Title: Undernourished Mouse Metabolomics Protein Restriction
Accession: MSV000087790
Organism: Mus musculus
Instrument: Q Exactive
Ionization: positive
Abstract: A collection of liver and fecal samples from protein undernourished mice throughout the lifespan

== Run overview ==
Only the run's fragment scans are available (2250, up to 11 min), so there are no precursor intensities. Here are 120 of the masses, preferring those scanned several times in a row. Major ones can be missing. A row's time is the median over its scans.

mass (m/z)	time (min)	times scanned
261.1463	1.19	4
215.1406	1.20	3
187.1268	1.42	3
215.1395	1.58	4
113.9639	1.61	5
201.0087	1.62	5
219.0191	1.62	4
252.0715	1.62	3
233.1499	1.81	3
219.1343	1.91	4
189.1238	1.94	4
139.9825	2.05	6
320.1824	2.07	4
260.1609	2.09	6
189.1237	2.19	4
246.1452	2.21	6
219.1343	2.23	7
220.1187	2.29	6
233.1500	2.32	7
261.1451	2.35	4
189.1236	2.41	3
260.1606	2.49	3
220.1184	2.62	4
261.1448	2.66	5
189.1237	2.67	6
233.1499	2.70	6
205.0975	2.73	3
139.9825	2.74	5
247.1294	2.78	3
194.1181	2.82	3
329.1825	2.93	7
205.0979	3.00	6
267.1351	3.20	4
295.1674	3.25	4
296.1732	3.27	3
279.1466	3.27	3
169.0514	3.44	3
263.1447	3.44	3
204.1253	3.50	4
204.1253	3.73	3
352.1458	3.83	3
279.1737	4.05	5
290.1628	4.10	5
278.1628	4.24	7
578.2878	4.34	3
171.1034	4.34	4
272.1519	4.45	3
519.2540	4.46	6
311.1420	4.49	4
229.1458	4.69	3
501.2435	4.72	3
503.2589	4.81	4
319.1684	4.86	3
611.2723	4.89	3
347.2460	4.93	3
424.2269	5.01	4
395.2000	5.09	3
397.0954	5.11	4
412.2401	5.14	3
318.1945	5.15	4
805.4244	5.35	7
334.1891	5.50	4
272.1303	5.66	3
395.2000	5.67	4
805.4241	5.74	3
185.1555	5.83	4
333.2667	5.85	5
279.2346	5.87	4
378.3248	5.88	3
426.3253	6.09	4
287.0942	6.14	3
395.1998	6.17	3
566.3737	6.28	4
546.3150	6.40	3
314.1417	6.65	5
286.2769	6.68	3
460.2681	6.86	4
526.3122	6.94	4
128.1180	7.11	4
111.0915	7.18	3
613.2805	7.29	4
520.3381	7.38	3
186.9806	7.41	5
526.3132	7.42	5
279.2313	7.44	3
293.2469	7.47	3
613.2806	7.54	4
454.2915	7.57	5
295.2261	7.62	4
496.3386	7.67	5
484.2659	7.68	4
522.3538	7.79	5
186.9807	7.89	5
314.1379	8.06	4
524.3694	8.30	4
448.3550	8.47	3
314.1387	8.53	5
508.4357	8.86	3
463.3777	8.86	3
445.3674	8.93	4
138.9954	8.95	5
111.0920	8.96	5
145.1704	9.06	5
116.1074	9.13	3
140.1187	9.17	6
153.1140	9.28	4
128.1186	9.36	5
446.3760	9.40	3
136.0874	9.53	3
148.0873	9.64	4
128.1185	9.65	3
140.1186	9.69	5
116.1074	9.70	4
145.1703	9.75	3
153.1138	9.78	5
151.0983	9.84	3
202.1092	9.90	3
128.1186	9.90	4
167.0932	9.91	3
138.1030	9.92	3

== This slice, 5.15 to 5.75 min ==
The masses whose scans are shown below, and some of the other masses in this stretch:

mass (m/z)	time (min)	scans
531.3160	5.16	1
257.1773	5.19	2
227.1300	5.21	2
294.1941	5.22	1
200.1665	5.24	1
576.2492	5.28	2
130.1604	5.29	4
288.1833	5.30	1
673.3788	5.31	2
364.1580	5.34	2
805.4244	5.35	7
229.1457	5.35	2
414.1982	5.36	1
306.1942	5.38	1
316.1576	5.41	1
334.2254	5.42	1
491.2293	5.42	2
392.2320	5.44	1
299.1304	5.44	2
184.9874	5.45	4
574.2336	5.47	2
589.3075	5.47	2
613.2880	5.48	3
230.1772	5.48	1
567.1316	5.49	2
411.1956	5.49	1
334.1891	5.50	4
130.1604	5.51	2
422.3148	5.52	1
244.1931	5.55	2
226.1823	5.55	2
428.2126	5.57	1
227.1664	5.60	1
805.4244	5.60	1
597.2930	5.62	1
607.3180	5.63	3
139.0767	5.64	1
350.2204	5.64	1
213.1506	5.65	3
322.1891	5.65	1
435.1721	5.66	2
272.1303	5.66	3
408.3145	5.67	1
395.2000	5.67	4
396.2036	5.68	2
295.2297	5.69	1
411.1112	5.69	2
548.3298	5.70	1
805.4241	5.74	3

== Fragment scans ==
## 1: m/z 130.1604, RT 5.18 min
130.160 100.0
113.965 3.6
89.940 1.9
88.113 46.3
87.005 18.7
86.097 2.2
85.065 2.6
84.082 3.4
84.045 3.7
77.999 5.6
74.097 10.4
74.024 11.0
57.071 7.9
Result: Ion formula C8H20N+; adduct and structure open. Confidence 1.00. Class: Organonitrogen compounds.
Annotated peaks:
  130.160 C8H20N+ precursor
  88.113 C5H14N+
  86.097 C5H12N+
  74.097 C4H12N+
  57.071 C4H9+

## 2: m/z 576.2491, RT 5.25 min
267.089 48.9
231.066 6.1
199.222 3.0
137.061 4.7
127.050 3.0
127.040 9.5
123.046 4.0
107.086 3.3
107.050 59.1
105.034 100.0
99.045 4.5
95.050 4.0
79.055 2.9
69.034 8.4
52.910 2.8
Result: Tentative composition C29H38NO11+. Confidence 0.69.
Annotated peaks:
  267.089 C13H15O6+
  231.066 C13H11O4+
  137.061 C8H9O2+
  127.040 C6H7O3+
  107.050 C7H7O+
  105.034 C7H5O+
  99.045 C5H7O2+
  69.034 C4H5O+

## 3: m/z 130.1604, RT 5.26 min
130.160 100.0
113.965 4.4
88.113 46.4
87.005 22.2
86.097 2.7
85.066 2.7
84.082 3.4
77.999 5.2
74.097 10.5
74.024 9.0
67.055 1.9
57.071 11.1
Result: Tentative composition C8H20N+. A better scan would help confirm this. Confidence 0.81.
Annotated peaks:
  130.160 C8H20N+ precursor
  88.113 C5H14N+
  86.097 C5H12N+
  74.097 C4H12N+
  57.071 C4H9+

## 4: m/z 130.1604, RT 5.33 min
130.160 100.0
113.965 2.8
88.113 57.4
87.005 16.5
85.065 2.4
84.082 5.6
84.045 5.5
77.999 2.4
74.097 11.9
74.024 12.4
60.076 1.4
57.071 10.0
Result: Ion formula C8H20N+; adduct and structure open. Confidence 1.00. Class: Organonitrogen compounds.
Annotated peaks:
  130.160 C8H20N+ precursor
  88.113 C5H14N+
  74.097 C4H12N+
  57.071 C4H9+

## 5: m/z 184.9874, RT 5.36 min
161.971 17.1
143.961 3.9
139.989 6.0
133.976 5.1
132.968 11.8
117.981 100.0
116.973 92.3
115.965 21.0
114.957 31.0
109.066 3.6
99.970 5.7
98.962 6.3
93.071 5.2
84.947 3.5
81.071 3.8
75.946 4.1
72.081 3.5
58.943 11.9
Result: Likely inorganic or metal-containing ion. Confidence 0.80.

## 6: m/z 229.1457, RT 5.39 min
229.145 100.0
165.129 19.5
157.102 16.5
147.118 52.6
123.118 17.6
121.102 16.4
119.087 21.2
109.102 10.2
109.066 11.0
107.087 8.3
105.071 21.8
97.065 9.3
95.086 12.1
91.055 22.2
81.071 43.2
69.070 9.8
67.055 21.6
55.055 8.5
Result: A weak lead: FA 12:2;O2, C12H20O4, [M+H]+. A better scan would help confirm this. Confidence 0.69.
Annotated peaks:
  229.145 C12H21O4+ precursor
  165.129 C11H17O+
  157.102 C12H13+
  147.118 C11H15+
  123.118 C9H15+
  121.102 C9H13+
  119.087 C9H11+
  109.102 C8H13+
  109.066 C7H9O+
  107.087 C8H11+
  105.071 C8H9+
  97.065 C6H9O+
  95.086 C7H11+
  91.055 C7H7+
  81.071 C6H9+
  69.070 C5H9+
  67.055 C5H7+
  55.055 C4H7+

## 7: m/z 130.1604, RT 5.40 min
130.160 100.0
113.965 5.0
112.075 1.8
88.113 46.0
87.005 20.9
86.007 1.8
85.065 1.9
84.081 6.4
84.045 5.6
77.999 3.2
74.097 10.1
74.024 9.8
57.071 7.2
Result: Tentative composition C8H20N+. A better scan would help confirm this. Confidence 0.70.
Annotated peaks:
  130.160 C8H20N+ precursor
  88.113 C5H14N+
  74.097 C4H12N+
  57.071 C4H9+

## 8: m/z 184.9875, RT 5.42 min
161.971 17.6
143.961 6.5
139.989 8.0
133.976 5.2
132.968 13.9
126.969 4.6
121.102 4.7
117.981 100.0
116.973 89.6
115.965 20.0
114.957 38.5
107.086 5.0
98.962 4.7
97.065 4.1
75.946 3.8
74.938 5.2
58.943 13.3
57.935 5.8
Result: Likely inorganic or metal-containing ion. Confidence 0.80.

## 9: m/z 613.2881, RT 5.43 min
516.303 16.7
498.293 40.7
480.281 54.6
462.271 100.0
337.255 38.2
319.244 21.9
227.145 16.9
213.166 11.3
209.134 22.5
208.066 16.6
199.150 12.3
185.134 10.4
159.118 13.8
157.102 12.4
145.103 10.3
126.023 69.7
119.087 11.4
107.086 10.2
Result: Tentatively 3-Sulfocholyltaurine, CC(CCC(=O)NCCS(=O)(=O)O)C1CCC2C3C(O)CC4CC(OS(=O)(=O)O)CCC4(C)C3CC(O)C12C or a related isomer (C26H45NO10S2, [M+NH4]+). Confidence 0.52. Class: Steroids and steroid derivatives.
Possible structures for C26H45NO10S2 [M+NH4]+ (probability):
  26% 3-Sulfocholyltaurine, CC(CCC(=O)NCCS(=O)(=O)O)C1CCC2C3C(O)CC4CC(OS(=O)(=O)O)CCC4(C)C3CC(O)C12C
  16% CC(CCC(=O)NCCS(=O)(=O)O)C1CCC2C3C(OS(=O)(=O)O)CC4CC(O)CCC4(C)C3CC(O)C12C
  58% something else
Annotated peaks:
  516.303 C26H46NO7S+
  498.293 C23H48NO6S2+
  208.066 C7H14NO4S+
  159.118 C12H15+
  157.102 C12H13+
  145.103 C11H13+
  126.023 C2H8NO3S+
  119.087 C9H11+
  107.086 C8H11+

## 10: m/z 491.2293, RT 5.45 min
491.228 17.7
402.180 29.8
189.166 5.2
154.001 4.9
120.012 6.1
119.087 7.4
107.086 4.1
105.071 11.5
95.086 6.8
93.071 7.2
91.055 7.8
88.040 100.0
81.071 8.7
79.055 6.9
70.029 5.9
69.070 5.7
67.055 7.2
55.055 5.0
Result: Likely formula C22H38N2O6S2 ([M+H]+, ion C22H39N2O6S2+). Confidence 0.74.
Annotated peaks:
  491.228 C22H39N2O6S2+ precursor
  402.180 C19H32NO4S2+
  120.012 C3H6NO2S+
  119.087 C9H11+
  107.086 C8H11+
  105.071 C8H9+
  95.086 C7H11+
  93.071 C7H9+
  91.055 C7H7+
  88.040 C3H6NO2+
  81.071 C6H9+
  79.055 C6H7+
  70.029 C3H4NO+
  69.070 C5H9+
  67.055 C5H7+
  55.055 C4H7+

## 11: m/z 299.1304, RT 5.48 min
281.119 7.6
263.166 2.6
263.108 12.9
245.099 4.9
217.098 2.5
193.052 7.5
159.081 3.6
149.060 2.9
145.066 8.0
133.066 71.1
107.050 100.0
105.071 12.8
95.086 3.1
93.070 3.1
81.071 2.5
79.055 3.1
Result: Likely Enterolactone, O=C1OCC(Cc2cccc(O)c2)C1Cc1cccc(O)c1 (C18H18O4, [M+H]+). Confidence 0.89. Class: Furanoid lignans.
Possible structures for C18H18O4 [M+H]+ (probability):
  89% Enterolactone, O=C1OCC(Cc2cccc(O)c2)C1Cc1cccc(O)c1
  11% something else
Annotated peaks:
  281.119 C18H17O3+
  263.108 C18H15O2+
  245.099 C18H13O+
  193.052 C10H9O4+
  145.066 C10H9O+
  133.066 C9H9O+
  107.050 C7H7O+
  105.071 C8H9+

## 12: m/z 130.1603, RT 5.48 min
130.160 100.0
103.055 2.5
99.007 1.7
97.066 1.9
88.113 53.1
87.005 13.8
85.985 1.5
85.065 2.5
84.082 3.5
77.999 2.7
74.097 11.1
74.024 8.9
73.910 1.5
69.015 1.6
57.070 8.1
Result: Ion formula C8H20N+; adduct and structure open. Confidence 1.00. Class: Organonitrogen compounds.
Annotated peaks:
  130.160 C8H20N+ precursor
  88.113 C5H14N+
  74.097 C4H12N+
  57.070 C4H9+

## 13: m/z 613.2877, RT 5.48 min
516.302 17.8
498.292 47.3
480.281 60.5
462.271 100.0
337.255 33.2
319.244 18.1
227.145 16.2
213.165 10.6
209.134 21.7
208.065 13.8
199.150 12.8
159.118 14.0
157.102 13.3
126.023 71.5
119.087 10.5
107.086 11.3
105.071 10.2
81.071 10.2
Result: Tentatively 3-Sulfocholyltaurine, CC(CCC(=O)NCCS(=O)(=O)O)C1CCC2C3C(O)CC4CC(OS(=O)(=O)O)CCC4(C)C3CC(O)C12C or a related isomer (C26H45NO10S2, [M+NH4]+). Confidence 0.52.
Possible structures for C26H45NO10S2 [M+NH4]+ (probability):
  26% 3-Sulfocholyltaurine, CC(CCC(=O)NCCS(=O)(=O)O)C1CCC2C3C(O)CC4CC(OS(=O)(=O)O)CCC4(C)C3CC(O)C12C
  16% CC(CCC(=O)NCCS(=O)(=O)O)C1CCC2C3C(OS(=O)(=O)O)CC4CC(O)CCC4(C)C3CC(O)C12C
  58% something else
Annotated peaks:
  516.302 C26H46NO7S+
  498.292 C23H48NO6S2+
  208.065 C7H14NO4S+
  159.118 C12H15+
  157.102 C12H13+
  126.023 C2H8NO3S+
  119.087 C9H11+
  107.086 C8H11+
  105.071 C8H9+
  81.071 C6H9+

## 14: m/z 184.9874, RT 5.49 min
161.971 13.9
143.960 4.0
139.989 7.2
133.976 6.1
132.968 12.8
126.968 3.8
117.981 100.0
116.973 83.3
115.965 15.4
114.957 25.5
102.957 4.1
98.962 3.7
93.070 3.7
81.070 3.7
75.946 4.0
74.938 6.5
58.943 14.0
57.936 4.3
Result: Likely inorganic or metal-containing ion. Confidence 0.80.

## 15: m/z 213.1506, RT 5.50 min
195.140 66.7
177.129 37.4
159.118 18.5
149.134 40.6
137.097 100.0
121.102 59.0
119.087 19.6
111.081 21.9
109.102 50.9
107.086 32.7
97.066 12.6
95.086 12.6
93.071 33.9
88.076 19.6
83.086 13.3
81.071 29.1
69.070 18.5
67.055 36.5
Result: Tentative composition C12H21O3+. A better scan would help confirm this. Confidence 0.76.
Annotated peaks:
  195.140 C12H19O2+
  177.129 C12H17O+
  159.118 C12H15+
  149.134 C11H17+
  137.097 C9H13O+
  121.102 C9H13+
  119.087 C9H11+
  111.081 C7H11O+
  109.102 C8H13+
  107.086 C8H11+
  97.066 C6H9O+
  95.086 C7H11+
  93.071 C7H9+
  83.086 C6H11+
  81.071 C6H9+
  69.070 C5H9+
  67.055 C5H7+

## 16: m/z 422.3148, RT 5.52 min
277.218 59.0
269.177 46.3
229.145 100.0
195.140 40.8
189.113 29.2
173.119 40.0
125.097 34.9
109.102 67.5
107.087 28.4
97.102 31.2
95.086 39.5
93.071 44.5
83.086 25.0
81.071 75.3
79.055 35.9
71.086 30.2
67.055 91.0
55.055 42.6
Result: Probably MG 18:1;O3, C21H40O7, as [M+NH4]+. Confidence 0.71.
Annotated peaks:
  277.218 C18H29O2+
  229.145 C12H21O4+
  195.140 C12H19O2+
  189.113 C9H17O4+
  173.119 C9H17O3+
  125.097 C8H13O+
  109.102 C8H13+
  107.087 C8H11+
  97.102 C7H13+
  95.086 C7H11+
  93.071 C7H9+
  83.086 C6H11+
  81.071 C6H9+
  79.055 C6H7+
  71.086 C5H11+
  67.055 C5H7+
  55.055 C4H7+

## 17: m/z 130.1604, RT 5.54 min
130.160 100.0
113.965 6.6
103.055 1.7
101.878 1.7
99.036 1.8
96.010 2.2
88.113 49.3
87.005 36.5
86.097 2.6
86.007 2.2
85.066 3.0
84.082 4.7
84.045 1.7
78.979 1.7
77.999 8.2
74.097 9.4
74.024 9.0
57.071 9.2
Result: Tentative composition C8H20N+. Confidence 0.89. Class: Organonitrogen compounds. A better scan would help confirm this.
Annotated peaks:
  130.160 C8H20N+ precursor
  88.113 C5H14N+
  86.097 C5H12N+
  74.097 C4H12N+
  57.071 C4H9+

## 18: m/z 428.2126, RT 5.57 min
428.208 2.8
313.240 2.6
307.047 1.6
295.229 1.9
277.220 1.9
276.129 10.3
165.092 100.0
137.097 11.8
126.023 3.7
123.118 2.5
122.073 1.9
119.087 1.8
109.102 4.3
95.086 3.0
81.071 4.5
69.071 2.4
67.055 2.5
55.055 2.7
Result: Likely formula C21H33NO6S ([M+H]+, ion C21H34NO6S+). Confidence 0.81. Class: Benzopyrans.
Possible structures for C21H33NO6S [M+H]+ (probability):
  18% Cc1c(C)c2c(c(C)c1O)CCC(C)(CCCC(C)C(=O)NCCS(=O)(=O)O)O2 (in silico)
  82% something else
Annotated peaks:
  428.208 C21H34NO6S+ precursor
  276.129 C12H22NO4S+
  165.092 C10H13O2+
  137.097 C9H13O+
  109.102 C8H13+
  81.071 C6H9+

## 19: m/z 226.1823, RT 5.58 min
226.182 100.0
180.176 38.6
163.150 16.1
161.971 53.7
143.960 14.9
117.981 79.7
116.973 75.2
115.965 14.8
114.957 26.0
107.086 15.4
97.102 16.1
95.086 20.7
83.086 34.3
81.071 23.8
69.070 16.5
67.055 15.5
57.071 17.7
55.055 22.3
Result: Tentative composition C13H24NO2+. A better scan would help confirm this.

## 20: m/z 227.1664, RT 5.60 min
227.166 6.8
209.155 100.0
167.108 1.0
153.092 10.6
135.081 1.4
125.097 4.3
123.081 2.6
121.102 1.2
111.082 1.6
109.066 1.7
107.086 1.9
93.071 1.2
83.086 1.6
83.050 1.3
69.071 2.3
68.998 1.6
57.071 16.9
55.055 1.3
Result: Likely formula C13H22O3 ([M+H]+, ion C13H23O3+). A better scan would help confirm this. Confidence 0.73.
Annotated peaks:
  227.166 C13H23O3+ precursor
  209.155 C13H21O2+
  153.092 C9H13O2+
  125.097 C8H13O+
  57.071 C4H9+

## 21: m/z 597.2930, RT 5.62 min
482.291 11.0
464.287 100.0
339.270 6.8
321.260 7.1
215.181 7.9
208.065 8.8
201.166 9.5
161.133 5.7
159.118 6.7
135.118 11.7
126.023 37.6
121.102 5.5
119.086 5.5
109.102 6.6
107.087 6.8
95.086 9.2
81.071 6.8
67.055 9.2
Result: Likely Taurochenodeoxycholic acid 3-sulfate, CC(CCC(=O)NCCS(=O)(=O)O)C1CCC2C3C(O)CC4CC(OS(=O)(=O)O)CCC4(C)C3CCC12C or a close isomer (C26H45NO9S2, [M+NH4]+). Confidence 0.86.
Possible structures for C26H45NO9S2 [M+NH4]+ (probability):
  36% Taurochenodeoxycholic acid 3-sulfate, CC(CCC(=O)NCCS(=O)(=O)O)C1CCC2C3C(O)CC4CC(OS(=O)(=O)O)CCC4(C)C3CCC12C
  12% Taurochenodeoxycholic acid 7-sulfate, CC(CCC(=O)NCCS(=O)(=O)O)C1CCC2C3C(OS(=O)(=O)O)CC4CC(O)CCC4(C)C3CCC12C
  9% taurodeoxycholic acid 3-sulfate, CC(CCC(=O)NCCS(=O)(=O)O)C1CCC2C3CCC4CC(OS(=O)(=O)O)CCC4(C)C3CC(O)C12C
  43% something else
Annotated peaks:
  208.065 C7H14NO4S+
  161.133 C12H17+
  159.118 C12H15+
  135.118 C10H15+
  126.023 C2H8NO3S+
  121.102 C9H13+
  119.086 C9H11+
  109.102 C8H13+
  107.087 C8H11+
  95.086 C7H11+
  81.071 C6H9+
  67.055 C5H7+

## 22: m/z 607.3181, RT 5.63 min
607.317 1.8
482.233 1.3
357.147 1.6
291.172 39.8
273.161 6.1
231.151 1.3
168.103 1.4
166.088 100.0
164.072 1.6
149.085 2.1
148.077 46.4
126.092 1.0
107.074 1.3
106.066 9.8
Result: Tentative composition C33H43N4O7+. A better scan would help confirm this. Confidence 0.78.
Annotated peaks:
  607.317 C33H43N4O7+ precursor
  166.088 C9H12NO2+
  148.077 C9H10NO+
  106.066 C7H8N+

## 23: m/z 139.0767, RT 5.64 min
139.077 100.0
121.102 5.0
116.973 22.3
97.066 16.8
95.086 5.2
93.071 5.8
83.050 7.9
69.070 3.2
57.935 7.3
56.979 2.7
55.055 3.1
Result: Tentative composition C8H11O2+. A better scan would help confirm this. Confidence 0.54.
Possible structures for C8H10O2 [M+H]+ (probability):
  15% 4-Hydroxyphenylethanol, OCCc1ccc(O)cc1
  3% 2-acetyl-3-methylcyclopent-2-en-1-one, CC(=O)C1=C(C)CCC1=O
  82% something else
Annotated peaks:
  139.077 C8H11O2+ precursor
  97.066 C6H9O+
  95.086 C7H11+
  93.071 C7H9+
  83.050 C5H7O+
  69.070 C5H9+
  55.055 C4H7+

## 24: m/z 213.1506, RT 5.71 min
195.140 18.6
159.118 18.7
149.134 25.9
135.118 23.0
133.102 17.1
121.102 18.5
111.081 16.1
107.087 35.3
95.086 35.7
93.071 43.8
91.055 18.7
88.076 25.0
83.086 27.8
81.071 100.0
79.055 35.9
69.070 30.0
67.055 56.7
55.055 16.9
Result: Ion formula C12H21O3+; adduct and structure open. Confidence 1.00.
Annotated peaks:
  195.140 C12H19O2+
  159.118 C12H15+
  149.134 C11H17+
  135.118 C10H15+
  133.102 C10H13+
  121.102 C9H13+
  111.081 C7H11O+
  107.087 C8H11+
  95.086 C7H11+
  93.071 C7H9+
  91.055 C7H7+
  83.086 C6H11+
  81.071 C6H9+
  79.055 C6H7+
  69.070 C5H9+
  67.055 C5H7+
  55.055 C4H7+

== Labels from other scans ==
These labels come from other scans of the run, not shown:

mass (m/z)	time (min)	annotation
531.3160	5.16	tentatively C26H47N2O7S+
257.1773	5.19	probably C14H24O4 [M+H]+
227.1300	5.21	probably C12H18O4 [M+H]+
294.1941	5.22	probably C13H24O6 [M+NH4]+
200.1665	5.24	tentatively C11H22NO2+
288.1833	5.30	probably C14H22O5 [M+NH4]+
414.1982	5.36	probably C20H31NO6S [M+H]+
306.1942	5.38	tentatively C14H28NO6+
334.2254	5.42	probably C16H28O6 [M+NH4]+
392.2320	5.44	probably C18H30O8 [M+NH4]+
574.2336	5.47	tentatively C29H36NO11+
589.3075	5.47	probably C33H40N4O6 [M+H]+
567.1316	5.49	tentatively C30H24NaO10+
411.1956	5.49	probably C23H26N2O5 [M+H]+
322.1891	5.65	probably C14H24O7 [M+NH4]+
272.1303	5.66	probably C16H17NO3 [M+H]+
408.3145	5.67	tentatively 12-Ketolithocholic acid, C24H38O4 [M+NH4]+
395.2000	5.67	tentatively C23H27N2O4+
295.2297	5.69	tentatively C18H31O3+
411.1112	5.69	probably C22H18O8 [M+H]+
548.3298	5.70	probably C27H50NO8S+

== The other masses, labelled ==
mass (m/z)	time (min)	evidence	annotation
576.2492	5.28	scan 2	tentatively C29H38NO11+
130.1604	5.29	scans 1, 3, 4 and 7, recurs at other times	C8H20N+ (perhaps background, or a peak's tail)
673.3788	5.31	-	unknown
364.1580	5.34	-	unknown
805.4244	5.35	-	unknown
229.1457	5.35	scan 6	tentatively FA 12:2;O2, C12H20O4 [M+H]+
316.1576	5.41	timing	probably [M+NH4]+ of the molecule that gives 299.1304 (likely Enterolactone)
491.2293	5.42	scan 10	probably C22H38N2O6S2 [M+H]+
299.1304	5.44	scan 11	likely Enterolactone, C18H18O4 [M+H]+
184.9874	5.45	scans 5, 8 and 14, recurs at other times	probably an inorganic or metal-containing ion (perhaps background, or a peak's tail)
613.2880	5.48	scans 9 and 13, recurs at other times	tentatively 3-Sulfocholyltaurine or an isomer, C26H45NO10S2 [M+NH4]+ (perhaps background, or a peak's tail)
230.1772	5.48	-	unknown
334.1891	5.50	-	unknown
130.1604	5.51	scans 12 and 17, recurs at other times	C8H20N+ (perhaps background, or a peak's tail)
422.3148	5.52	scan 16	likely MG 18:1;O3, C21H40O7 [M+NH4]+
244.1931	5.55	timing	probably [M+NH4]+ of the molecule that gives 227.1664 (C13H22O3)
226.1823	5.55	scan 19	tentatively C13H24NO2+
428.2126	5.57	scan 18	probably C21H33NO6S [M+H]+
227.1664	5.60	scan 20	probably C13H22O3 [M+H]+
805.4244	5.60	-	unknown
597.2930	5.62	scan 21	likely Taurochenodeoxycholic acid 3-sulfate or an isomer, C26H45NO9S2 [M+NH4]+
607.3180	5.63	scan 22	tentatively C33H43N4O7+
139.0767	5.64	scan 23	tentatively C8H11O2+
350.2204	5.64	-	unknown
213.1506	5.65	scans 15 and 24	tentatively C12H21O3+
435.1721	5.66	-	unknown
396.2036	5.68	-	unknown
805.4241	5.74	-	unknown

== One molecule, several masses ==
- At 5.44 min, 2 masses probably come from one molecule, likely Enterolactone (C18H18O4): 299.1304 [M+H]+ and 316.1576 [M+NH4]+.
- At 5.60 min, 2 masses probably come from one molecule, C13H22O3: 227.1664 [M+H]+ and 244.1931 [M+NH4]+.